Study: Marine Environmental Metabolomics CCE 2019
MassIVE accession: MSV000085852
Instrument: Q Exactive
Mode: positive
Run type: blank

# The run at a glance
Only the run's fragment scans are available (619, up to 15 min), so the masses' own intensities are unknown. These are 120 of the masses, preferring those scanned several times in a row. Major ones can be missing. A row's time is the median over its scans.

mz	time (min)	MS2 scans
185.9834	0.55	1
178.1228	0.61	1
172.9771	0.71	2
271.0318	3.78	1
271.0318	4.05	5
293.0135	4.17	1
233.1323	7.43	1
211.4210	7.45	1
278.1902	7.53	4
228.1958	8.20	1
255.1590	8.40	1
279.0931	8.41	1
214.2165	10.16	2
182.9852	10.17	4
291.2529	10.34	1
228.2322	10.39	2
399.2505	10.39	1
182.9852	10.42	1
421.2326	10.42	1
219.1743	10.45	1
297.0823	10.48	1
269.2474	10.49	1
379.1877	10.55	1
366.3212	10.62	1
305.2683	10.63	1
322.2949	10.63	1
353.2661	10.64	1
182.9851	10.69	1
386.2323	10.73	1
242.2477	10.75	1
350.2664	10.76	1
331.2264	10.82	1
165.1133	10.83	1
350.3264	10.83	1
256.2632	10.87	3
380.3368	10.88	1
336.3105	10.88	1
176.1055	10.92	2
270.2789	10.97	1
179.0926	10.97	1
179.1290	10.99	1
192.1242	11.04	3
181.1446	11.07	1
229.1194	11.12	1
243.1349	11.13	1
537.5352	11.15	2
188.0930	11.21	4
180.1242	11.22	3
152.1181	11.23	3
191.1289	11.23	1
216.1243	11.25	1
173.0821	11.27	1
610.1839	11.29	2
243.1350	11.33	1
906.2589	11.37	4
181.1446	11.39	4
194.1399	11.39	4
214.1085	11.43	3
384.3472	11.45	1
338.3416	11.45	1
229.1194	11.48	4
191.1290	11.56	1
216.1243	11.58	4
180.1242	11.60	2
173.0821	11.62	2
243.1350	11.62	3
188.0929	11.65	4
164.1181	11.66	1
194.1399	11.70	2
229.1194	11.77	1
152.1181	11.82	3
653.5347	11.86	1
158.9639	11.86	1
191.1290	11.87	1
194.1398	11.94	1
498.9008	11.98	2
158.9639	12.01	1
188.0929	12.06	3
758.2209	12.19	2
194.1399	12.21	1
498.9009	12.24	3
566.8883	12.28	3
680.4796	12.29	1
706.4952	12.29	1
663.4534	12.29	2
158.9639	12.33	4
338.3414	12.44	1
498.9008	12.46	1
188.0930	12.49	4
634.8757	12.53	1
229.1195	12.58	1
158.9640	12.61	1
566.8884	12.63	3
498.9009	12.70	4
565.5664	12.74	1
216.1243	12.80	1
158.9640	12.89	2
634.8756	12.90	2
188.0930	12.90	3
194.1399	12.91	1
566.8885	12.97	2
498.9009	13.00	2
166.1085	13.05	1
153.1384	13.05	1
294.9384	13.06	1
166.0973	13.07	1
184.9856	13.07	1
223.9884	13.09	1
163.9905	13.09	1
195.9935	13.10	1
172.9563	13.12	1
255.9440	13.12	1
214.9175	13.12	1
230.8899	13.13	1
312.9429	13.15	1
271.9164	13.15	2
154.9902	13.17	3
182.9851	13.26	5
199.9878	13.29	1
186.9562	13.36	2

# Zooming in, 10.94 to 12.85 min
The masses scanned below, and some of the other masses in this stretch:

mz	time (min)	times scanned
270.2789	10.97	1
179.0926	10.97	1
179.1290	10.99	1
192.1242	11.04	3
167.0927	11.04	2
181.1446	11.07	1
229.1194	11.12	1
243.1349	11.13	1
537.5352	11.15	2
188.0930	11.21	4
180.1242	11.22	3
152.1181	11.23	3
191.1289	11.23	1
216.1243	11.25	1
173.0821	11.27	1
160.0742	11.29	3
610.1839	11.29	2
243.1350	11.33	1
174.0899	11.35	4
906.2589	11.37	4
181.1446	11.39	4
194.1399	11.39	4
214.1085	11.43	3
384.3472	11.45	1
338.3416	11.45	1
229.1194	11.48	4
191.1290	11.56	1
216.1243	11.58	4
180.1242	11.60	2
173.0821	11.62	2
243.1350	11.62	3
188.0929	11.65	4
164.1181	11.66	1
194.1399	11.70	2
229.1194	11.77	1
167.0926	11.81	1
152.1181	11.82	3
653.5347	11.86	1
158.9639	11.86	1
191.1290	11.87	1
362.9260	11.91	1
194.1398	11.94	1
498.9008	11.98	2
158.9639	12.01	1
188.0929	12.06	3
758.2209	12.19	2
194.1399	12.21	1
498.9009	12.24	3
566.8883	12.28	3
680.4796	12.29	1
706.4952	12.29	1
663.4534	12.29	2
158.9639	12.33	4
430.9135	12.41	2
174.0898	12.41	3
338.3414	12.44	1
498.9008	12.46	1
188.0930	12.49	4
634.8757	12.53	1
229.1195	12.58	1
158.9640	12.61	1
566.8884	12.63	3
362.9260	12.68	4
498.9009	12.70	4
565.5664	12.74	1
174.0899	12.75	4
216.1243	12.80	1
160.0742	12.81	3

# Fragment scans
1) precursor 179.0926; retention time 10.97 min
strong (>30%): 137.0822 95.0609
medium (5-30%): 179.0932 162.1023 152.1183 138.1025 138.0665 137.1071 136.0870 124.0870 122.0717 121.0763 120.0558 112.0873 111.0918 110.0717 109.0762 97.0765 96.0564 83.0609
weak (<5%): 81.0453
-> Precursor loses C2H2O to 137.0822, HNCO to 136.0870. Ion C8H11N4O+, likely [M+H]+ of C8H10N4O; structure open.

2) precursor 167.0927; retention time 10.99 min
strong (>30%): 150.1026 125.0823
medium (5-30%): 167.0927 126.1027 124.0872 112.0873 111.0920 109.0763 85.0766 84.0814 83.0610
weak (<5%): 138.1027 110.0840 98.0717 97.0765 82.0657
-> Precursor loses C2H2O to 125.0823, HNCO to 124.0872. Ion C7H11N4O+, likely [M+H]+ of C7H10N4O; structure open. Likely class: Organonitrogen compounds.
Candidates for C7H10N4O [M+H]+, with the chance of each: CC(=O)Nc1nc(C)nc(C)n1 (in silico), p=0.09; CC(=O)Nc1nnc(C)c(C)n1 (in silico), p=0.05; N-(4-amino-2-methylpyrimidin-5-yl)acetamide, CC(=O)Nc1cnc(C)nc1N, p=0.04; none of these, p=0.82

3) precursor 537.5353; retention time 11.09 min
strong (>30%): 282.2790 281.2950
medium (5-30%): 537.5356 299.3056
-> [M+H]+ of C34H68N2O2; probably N-[2-(hexadecanoylamino)ethyl]hexadecanamide, CCCCCCCCCCCCCCCC(=O)NCCNC(=O)CCCCCCCCCCCCCCC or a near isomer. Likely class: Fatty Acyls.

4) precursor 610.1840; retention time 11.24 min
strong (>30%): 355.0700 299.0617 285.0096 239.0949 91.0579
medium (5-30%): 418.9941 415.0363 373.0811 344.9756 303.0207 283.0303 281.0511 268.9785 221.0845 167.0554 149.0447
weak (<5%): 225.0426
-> Likely siloxane background ion.

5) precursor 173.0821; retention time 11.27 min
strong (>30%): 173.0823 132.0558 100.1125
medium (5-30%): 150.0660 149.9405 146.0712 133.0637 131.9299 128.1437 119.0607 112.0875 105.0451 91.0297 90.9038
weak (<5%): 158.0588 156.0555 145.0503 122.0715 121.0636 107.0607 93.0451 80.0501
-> Precursor loses HCN to 146.0712. Ion formula C9H9N4+; adduct and structure open.

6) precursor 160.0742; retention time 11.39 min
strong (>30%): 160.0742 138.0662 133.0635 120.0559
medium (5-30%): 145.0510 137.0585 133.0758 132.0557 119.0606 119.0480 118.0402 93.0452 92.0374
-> Precursor loses HCN to 133.0635. Fragments with one fitting formula: 132.0557 C7H6N3+, 120.0559 C6H6N3+, 119.0606 C7H7N2+, 118.0402 C6H4N3+, 93.0452 C5H5N2+.

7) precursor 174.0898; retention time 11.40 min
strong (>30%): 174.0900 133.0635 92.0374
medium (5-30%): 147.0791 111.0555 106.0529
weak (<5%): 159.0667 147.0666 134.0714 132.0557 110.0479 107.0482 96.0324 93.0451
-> Precursor loses HCN to 147.0791. Fragments with one fitting formula: 134.0714 C7H8N3+, 132.0557 C7H6N3+.

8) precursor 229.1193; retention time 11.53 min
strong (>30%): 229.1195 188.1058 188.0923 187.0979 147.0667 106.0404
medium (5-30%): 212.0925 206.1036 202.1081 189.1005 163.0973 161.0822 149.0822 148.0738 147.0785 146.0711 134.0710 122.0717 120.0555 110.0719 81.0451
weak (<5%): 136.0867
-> Precursor loses HCN to 202.1081. Ion formula probably C11H13N6+.

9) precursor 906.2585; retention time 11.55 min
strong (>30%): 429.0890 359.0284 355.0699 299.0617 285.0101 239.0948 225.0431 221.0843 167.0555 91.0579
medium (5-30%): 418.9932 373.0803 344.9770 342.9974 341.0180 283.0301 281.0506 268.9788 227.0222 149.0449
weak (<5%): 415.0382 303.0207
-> Likely siloxane background ion.

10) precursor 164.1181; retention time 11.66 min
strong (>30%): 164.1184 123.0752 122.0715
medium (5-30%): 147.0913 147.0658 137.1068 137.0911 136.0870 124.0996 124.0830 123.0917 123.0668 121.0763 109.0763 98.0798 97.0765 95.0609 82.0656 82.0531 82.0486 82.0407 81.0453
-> Precursor loses NH3 to 147.0913, HCN to 137.1068, C2H4 to 136.0870, C3H6 to 122.0715. Ion formula C9H14N3+; adduct and structure open. This scan alone may not settle the call.

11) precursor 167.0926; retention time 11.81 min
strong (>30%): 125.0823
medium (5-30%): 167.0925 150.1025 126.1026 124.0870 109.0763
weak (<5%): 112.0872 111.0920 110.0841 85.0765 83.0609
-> Precursor loses C2H2O to 125.0823. Ion C7H11N4O+, likely [M+H]+ of C7H10N4O; structure open. Likely class: Organonitrogen compounds.
Candidates for C7H10N4O [M+H]+, with the chance of each: CC(=O)Nc1nc(C)nc(C)n1 (in silico), p=0.09; CC(=O)Nc1nnc(C)c(C)n1 (in silico), p=0.05; N-(4-amino-2-methylpyrimidin-5-yl)acetamide, CC(=O)Nc1cnc(C)nc1N, p=0.04; none of these, p=0.82

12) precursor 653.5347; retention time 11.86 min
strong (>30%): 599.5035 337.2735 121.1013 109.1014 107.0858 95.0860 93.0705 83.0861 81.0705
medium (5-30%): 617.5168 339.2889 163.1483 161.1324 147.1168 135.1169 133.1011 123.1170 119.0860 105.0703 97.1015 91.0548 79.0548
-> Precursor loses 2 H2O to 617.5168, 3 H2O to 599.5035. Ion formula probably C39H73O7+.

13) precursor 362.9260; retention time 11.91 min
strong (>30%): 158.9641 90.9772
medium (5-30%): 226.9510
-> Likely salt cluster ion.

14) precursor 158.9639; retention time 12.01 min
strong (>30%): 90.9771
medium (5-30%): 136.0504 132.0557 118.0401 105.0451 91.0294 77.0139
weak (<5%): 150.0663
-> Likely salt cluster ion. This scan alone may not settle the call.

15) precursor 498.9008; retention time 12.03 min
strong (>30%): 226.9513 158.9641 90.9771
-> Likely salt cluster ion.

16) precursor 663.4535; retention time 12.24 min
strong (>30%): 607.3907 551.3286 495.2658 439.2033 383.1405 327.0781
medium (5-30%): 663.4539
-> Precursor loses C4H8 to 607.3907. Likely Tris(2,4-di-tert-butylphenyl)phosphate, CC(C)(C)c1ccc(OP(=O)(Oc2ccc(C(C)(C)C)cc2C(C)(C)C)Oc2ccc(C(C)(C)C)cc2C(C)(C)C)c(C(C)(C)C)c1 (C42H63O4P, [M+H]+). Likely class: Organic phosphoric acids and derivatives.
Candidates for C42H63O4P [M+H]+, with the chance of each: Tris(2,4-di-tert-butylphenyl)phosphate, CC(C)(C)c1ccc(OP(=O)(Oc2ccc(C(C)(C)C)cc2C(C)(C)C)Oc2ccc(C(C)(C)C)cc2C(C)(C)C)c(C(C)(C)C)c1, p=0.76; tris(3,5-ditert-butylphenyl) phosphate, CC(C)(C)c1cc(OP(=O)(Oc2cc(C(C)(C)C)cc(C(C)(C)C)c2)Oc2cc(C(C)(C)C)cc(C(C)(C)C)c2)cc(C(C)(C)C)c1, p=0.04; none of these, p=0.20

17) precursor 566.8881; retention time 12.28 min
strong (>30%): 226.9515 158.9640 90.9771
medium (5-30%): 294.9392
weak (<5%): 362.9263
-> Likely salt cluster ion.

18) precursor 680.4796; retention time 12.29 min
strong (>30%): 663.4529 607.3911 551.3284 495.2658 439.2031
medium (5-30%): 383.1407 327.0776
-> Appears at about the same time as scan 16, and together they fit one molecule, C42H63O4P, as [M+H]+ there and [M+NH4]+ here. Precursor loses NH3 to 663.4529. Likely Tris(2,4-di-tert-butylphenyl)phosphate, CC(C)(C)c1ccc(OP(=O)(Oc2ccc(C(C)(C)C)cc2C(C)(C)C)Oc2ccc(C(C)(C)C)cc2C(C)(C)C)c(C(C)(C)C)c1 (C42H63O4P, [M+NH4]+). Likely class: Organic phosphoric acids and derivatives.
Candidates for C42H63O4P [M+NH4]+, with the chance of each: Tris(2,4-di-tert-butylphenyl)phosphate, CC(C)(C)c1ccc(OP(=O)(Oc2ccc(C(C)(C)C)cc2C(C)(C)C)Oc2ccc(C(C)(C)C)cc2C(C)(C)C)c(C(C)(C)C)c1, p=0.84; none of these, p=0.16

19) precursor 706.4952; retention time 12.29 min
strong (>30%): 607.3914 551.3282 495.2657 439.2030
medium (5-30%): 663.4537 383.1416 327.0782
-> Tentative formulas, best first: C44H69NO4P+ 0.09.

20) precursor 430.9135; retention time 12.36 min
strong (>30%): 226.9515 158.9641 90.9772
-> Likely salt cluster ion.

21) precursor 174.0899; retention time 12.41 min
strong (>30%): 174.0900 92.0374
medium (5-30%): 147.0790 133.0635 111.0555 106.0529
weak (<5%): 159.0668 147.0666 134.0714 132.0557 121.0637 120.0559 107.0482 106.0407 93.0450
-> Precursor loses HCN to 147.0790. Fragments with one fitting formula: 134.0714 C7H8N3+, 132.0557 C7H6N3+.

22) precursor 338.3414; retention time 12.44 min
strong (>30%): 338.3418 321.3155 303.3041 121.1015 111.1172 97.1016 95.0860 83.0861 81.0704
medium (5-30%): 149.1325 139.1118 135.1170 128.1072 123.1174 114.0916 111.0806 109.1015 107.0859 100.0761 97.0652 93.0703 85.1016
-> Precursor loses NH3 to 321.3155, H2O + NH3 to 303.3041. Ion C22H44NO+, likely [M+H]+ of C22H43NO; structure open. Likely class: Fatty Acyls.

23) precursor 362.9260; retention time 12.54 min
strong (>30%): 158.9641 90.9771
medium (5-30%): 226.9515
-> Likely salt cluster ion.

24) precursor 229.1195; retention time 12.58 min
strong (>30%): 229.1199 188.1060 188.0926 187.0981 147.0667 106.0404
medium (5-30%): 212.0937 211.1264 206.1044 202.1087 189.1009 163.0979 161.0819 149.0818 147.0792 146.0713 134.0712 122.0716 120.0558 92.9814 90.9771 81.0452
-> Precursor loses HCN to 202.1087. Ion formula probably C11H13N6+.

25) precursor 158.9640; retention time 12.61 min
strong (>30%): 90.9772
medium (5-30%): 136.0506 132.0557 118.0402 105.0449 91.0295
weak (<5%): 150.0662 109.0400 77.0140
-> Likely salt cluster ion. This scan alone may not settle the call.

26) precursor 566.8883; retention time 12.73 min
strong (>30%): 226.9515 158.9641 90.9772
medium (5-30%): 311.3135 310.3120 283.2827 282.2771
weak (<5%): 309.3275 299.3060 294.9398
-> Likely salt cluster ion.

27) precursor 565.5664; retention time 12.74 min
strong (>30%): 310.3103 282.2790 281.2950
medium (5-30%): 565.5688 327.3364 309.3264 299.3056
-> [M+H]+ of C36H72N2O2; probably N-[2-(hexadecanoylamino)ethyl]octadecanamide, CCCCCCCCCCCCCCCCCC(=O)NCCNC(=O)CCCCCCCCCCCCCCC or a near isomer. Likely class: Fatty Acyls.

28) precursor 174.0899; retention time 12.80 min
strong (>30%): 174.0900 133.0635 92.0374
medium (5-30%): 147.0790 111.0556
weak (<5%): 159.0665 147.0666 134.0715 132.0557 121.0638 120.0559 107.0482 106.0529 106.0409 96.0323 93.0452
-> Precursor loses HCN to 147.0790. Fragments with one fitting formula: 134.0715 C7H8N3+, 132.0557 C7H6N3+.

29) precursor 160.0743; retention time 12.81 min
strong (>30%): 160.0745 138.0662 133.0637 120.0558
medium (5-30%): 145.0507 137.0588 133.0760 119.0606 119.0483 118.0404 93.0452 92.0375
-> Precursor loses HCN to 133.0637. Fragments with one fitting formula: 120.0558 C6H6N3+, 119.0606 C7H7N2+, 93.0452 C5H5N2+.

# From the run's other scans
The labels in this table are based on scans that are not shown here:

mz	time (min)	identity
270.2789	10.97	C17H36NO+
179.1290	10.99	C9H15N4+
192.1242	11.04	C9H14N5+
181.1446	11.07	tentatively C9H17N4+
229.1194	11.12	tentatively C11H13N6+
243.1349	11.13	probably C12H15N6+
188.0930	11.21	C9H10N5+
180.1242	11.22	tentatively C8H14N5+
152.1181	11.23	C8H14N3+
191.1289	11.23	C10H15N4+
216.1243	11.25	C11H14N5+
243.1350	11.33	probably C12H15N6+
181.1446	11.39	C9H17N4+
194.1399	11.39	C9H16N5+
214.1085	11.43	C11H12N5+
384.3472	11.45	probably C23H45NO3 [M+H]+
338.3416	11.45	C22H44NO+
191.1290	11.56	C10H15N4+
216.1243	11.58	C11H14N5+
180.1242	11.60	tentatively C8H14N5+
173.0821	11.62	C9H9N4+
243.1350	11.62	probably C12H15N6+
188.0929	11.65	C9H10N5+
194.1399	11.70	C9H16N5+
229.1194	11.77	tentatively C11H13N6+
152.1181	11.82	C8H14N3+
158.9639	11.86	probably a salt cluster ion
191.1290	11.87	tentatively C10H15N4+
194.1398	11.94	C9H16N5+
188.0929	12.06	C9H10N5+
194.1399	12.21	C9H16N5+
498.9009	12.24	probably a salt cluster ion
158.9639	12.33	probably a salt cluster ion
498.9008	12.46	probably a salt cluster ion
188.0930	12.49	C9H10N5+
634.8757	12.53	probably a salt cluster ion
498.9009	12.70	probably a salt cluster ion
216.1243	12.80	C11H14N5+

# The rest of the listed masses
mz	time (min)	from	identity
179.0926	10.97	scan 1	probably C8H10N4O [M+H]+
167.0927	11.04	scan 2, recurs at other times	probably C7H10N4O [M+H]+ (perhaps background, or a peak's tail)
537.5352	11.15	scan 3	likely N-[2-(hexadecanoylamino)ethyl]hexadecanamide or an isomer, C34H68N2O2 [M+H]+, usually a lab contaminant
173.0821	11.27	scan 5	probably C9H9N4+
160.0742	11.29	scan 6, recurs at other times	unknown (perhaps background, or a peak's tail)
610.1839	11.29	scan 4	probably a siloxane background ion
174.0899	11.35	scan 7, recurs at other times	unknown (perhaps background, or a peak's tail)
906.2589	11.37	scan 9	probably a siloxane background ion
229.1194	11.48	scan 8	tentatively C11H13N6+
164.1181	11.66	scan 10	probably C9H14N3+
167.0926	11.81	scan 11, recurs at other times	probably C7H10N4O [M+H]+ (perhaps background, or a peak's tail)
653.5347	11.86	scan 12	tentatively C39H73O7+
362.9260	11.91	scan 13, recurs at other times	probably a salt cluster ion (perhaps background, or a peak's tail)
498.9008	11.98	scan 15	probably a salt cluster ion
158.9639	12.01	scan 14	probably a salt cluster ion
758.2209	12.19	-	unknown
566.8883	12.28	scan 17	probably a salt cluster ion
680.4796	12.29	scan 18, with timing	probably [M+NH4]+ of the molecule that gives 663.4534 (likely Tris(2,4-di-tert-butylphenyl)phosphate), usually a lab contaminant
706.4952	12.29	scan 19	unknown
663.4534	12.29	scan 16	likely Tris(2,4-di-tert-butylphenyl)phosphate, C42H63O4P [M+H]+, usually a lab contaminant
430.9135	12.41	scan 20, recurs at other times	probably a salt cluster ion (perhaps background, or a peak's tail)
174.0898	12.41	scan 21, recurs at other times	unknown (perhaps background, or a peak's tail)
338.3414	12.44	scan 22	probably C22H43NO [M+H]+
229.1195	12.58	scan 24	tentatively C11H13N6+
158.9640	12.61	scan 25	probably a salt cluster ion
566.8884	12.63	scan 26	probably a salt cluster ion
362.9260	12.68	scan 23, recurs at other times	probably a salt cluster ion (perhaps background, or a peak's tail)
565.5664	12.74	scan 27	likely N-[2-(hexadecanoylamino)ethyl]octadecanamide or an isomer, C36H72N2O2 [M+H]+, usually a lab contaminant
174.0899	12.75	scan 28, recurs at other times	unknown (perhaps background, or a peak's tail)
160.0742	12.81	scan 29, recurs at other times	unknown (perhaps background, or a peak's tail)

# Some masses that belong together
- At 12.29 min, 2 masses probably come from one molecule, likely Tris(2,4-di-tert-butylphenyl)phosphate (C42H63O4P), usually a lab contaminant: 663.4534 [M+H]+ and 680.4796 [M+NH4]+.